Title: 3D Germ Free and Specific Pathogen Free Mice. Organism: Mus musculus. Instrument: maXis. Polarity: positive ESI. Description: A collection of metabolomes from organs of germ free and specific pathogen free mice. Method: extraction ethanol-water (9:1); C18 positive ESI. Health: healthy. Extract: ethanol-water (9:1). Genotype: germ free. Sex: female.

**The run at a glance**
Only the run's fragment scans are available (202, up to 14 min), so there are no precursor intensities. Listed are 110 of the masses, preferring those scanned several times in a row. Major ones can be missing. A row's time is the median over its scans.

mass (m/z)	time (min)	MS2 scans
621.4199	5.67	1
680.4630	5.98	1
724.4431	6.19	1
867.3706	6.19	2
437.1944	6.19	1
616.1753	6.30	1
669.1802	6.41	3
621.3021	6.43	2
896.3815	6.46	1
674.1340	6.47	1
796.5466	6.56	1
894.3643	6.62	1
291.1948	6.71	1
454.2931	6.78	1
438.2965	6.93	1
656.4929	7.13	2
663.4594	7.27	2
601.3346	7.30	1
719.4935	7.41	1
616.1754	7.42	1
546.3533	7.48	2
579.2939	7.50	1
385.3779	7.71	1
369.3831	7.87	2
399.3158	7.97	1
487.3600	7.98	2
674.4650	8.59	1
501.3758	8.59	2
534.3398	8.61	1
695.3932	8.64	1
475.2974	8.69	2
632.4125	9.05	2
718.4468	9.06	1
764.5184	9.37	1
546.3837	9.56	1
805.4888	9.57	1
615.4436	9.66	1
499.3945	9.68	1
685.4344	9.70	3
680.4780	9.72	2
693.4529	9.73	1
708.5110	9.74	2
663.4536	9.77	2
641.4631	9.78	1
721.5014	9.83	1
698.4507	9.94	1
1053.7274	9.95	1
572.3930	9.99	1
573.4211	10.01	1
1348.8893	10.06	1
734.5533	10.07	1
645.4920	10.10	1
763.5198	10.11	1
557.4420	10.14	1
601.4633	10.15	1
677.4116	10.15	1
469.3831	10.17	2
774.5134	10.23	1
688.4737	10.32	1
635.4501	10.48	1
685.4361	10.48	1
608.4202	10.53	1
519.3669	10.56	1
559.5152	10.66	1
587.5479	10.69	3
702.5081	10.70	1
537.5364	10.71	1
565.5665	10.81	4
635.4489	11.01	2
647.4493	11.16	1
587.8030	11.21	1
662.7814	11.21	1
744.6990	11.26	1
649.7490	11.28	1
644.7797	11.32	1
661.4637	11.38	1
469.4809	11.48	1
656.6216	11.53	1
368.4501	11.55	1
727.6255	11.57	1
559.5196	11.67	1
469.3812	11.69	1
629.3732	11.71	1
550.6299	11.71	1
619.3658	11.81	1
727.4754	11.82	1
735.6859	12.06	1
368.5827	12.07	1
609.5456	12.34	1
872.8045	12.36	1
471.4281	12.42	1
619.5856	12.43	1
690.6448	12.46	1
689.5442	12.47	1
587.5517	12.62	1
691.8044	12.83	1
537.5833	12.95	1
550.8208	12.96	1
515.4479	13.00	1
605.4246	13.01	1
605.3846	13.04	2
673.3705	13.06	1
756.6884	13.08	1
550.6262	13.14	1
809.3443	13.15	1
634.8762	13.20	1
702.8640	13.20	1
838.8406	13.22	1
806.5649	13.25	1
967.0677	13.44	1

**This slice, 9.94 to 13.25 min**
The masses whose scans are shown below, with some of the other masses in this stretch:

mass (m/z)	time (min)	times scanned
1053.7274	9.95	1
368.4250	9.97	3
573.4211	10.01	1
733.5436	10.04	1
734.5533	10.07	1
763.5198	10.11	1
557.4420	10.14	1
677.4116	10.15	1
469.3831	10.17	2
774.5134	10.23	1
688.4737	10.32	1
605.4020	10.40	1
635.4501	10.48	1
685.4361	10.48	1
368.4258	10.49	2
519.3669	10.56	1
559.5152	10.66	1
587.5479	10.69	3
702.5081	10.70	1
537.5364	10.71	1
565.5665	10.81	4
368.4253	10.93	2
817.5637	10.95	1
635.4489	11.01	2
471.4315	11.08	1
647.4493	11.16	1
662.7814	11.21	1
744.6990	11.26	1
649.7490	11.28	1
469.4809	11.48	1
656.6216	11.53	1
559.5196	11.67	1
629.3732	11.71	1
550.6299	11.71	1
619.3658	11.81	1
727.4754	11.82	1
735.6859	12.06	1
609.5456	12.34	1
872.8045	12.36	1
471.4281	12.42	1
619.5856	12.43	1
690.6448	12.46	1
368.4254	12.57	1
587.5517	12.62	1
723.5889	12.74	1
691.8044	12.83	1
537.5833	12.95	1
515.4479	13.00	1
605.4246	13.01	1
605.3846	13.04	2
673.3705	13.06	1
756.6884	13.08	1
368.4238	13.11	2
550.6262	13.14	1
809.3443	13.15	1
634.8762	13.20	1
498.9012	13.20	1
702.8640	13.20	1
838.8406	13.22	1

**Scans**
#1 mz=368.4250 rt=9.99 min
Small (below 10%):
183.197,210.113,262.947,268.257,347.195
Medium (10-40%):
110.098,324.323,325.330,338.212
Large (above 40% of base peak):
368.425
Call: Tentative composition C25H54N+.

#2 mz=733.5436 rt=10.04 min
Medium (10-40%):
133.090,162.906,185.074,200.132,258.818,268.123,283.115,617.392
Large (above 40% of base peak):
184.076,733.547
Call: Tentative composition C39H78N2O8P+. This scan alone may not settle the call.

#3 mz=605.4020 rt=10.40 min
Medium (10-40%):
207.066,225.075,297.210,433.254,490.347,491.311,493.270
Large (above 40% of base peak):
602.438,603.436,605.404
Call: Tentative composition C33H58NaO8+. Much of the strong signal is not assigned to this ion.

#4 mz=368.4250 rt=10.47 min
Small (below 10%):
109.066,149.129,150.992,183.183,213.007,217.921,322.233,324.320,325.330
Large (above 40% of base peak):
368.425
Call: Tentative composition C25H54N+. This scan alone may not settle the call.

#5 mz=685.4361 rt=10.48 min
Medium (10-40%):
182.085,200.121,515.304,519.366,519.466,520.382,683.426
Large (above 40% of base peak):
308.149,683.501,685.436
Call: The ion is C42H63NaO4P+. Another ion of the same compound would help confirm this.

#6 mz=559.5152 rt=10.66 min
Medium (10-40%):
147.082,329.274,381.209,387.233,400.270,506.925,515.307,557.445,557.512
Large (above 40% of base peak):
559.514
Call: Tentative composition C34H68N2NaO2+. Another ion of the same compound would help confirm this. Much of the strong signal is not assigned to this ion.

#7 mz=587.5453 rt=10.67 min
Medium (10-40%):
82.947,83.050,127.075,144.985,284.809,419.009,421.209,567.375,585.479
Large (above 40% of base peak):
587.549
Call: Tentative composition C36H72N2NaO2+. Another ion of the same compound would help confirm this. Much of the strong signal is not assigned to this ion.

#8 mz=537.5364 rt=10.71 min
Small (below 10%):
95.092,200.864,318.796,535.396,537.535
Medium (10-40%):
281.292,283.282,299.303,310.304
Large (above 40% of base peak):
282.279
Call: Tentative composition C34H69N2O2+. This scan alone may not settle the call. Estimated probability 0.82.
Candidates for C34H68N2O2 [M+H]+, with the chance of each:
- N-[2-(hexadecanoylamino)ethyl]hexadecanamide, CCCCCCCCCCCCCCCC(=O)NCCNC(=O)CCCCCCCCCCCCCCC 27%
- 2-hexyl-N-[2-(2-hexyldecanoylamino)ethyl]decanamide, CCCCCCCCC(CCCCCC)C(=O)NCCNC(=O)C(CCCCCC)CCCCCCCC 5%
- something else 68%
Fragment ions:
- 537.535 = C34H69N2O2+ precursor
- 282.279 = C18H36NO+

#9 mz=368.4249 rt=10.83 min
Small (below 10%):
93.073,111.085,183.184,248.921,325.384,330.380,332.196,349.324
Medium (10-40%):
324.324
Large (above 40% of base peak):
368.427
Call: Tentative composition C25H54N+.

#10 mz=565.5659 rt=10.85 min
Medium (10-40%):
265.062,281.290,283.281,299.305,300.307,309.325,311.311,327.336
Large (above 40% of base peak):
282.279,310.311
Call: [M+H]+ of C36H72N2O2; a weak lead is N-[2-(hexadecanoylamino)ethyl]octadecanamide, CCCCCCCCCCCCCCCCCC(=O)NCCNC(=O)CCCCCCCCCCCCCCC or something close to it. Estimated probability 0.70.
Fragment ions:
- 327.336 = C20H43N2O+
- 310.311 = C20H40NO+
- 309.325 = C20H41N2+
- 299.305 = C18H39N2O+
- 282.279 = C18H36NO+

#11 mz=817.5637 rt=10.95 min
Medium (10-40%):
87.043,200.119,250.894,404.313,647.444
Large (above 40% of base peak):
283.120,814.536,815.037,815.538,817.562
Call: Fragments with one fitting formula: 87.043 C4H7O2+.

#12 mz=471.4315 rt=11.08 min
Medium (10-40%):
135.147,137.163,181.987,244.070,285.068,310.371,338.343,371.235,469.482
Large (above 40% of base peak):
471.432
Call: Unassigned.

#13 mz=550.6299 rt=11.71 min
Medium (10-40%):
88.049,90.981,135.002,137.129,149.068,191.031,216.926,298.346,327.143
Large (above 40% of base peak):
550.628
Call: Tentative composition C38H80N+. Much of the strong signal is not assigned to this ion.

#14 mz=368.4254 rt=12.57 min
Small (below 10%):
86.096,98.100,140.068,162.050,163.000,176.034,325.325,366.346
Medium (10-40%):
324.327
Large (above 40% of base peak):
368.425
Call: Tentative composition C25H54N+. This scan alone may not settle the call.

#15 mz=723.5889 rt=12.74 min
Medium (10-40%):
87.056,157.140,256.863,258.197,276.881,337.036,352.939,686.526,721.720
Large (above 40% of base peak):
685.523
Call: Fragments with one fitting formula: 87.056 C3H7N2O+.

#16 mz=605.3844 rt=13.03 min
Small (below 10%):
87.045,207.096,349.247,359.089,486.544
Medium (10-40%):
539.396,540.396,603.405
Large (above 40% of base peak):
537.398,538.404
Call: Fragments with one fitting formula: 87.045 C4H7O2+.

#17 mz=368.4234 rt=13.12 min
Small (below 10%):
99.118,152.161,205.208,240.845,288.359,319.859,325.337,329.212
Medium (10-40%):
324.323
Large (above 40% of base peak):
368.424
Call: Tentative composition C25H54N+. This scan alone may not settle the call.

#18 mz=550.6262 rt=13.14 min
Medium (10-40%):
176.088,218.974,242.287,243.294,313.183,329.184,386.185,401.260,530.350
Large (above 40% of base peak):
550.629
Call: Tentative composition C38H80N+. This scan alone may not settle the call. Much of the strong signal is not assigned to this ion.

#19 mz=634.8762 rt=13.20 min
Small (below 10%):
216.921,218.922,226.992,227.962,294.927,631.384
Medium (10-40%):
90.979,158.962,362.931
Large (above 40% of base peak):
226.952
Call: Reads as salt cluster ion. This scan alone may not settle the call. Estimated probability 0.78.

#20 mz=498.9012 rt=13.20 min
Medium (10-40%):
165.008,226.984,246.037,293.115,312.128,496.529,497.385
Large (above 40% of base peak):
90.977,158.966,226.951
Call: Reads as salt cluster ion. Estimated probability 0.65.

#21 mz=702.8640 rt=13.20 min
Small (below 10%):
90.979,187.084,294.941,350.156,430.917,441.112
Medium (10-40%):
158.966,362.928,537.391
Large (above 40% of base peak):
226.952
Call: Reads as salt cluster ion. This scan alone may not settle the call. Estimated probability 0.89.

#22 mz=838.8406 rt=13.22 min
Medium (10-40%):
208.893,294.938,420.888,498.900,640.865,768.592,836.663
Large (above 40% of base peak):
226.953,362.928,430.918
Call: Reads as salt cluster ion. This scan alone may not settle the call. Estimated probability 0.69.

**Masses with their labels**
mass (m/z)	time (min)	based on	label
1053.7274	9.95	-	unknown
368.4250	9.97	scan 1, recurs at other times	tentatively C25H54N+ (perhaps background, or a peak's tail)
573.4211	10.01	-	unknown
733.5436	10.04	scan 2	tentatively C39H78N2O8P+
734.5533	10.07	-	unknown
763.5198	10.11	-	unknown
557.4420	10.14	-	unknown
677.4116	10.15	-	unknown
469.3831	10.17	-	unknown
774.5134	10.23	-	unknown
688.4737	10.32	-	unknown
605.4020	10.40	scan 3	tentatively C33H58NaO8+ (the spectrum may be mixed)
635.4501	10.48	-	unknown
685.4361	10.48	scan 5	probably C42H63NaO4P+
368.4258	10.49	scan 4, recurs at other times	tentatively C25H54N+ (perhaps background, or a peak's tail)
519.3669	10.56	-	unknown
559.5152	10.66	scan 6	tentatively C34H68N2NaO2+ (the spectrum may be mixed)
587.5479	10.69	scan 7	tentatively C36H72N2NaO2+ (the spectrum may be mixed)
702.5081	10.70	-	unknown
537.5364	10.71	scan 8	tentatively C34H69N2O2+
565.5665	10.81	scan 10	tentatively N-[2-(hexadecanoylamino)ethyl]octadecanamide or an isomer, C36H72N2O2 [M+H]+, usually a lab contaminant
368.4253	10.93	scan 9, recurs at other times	tentatively C25H54N+ (perhaps background, or a peak's tail)
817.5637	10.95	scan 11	unknown
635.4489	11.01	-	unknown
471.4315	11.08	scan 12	unknown
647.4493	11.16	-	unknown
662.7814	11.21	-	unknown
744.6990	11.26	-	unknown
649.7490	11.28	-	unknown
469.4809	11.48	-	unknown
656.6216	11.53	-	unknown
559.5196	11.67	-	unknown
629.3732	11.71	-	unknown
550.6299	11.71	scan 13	tentatively C38H80N+ (the spectrum may be mixed)
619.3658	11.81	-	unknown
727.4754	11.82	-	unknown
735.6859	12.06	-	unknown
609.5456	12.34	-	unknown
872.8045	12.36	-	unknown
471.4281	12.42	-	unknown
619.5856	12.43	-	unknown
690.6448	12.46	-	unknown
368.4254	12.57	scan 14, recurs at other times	tentatively C25H54N+ (perhaps background, or a peak's tail)
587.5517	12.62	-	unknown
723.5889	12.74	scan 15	unknown
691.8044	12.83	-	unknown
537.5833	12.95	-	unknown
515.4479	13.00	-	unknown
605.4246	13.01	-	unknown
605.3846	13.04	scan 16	unknown
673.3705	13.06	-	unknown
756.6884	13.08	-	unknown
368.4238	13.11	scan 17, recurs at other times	tentatively C25H54N+ (perhaps background, or a peak's tail)
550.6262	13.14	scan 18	tentatively C38H80N+ (the spectrum may be mixed)
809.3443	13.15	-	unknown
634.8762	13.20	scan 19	probably a salt cluster ion
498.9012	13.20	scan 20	probably a salt cluster ion
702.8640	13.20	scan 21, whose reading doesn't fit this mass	unknown
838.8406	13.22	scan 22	probably a salt cluster ion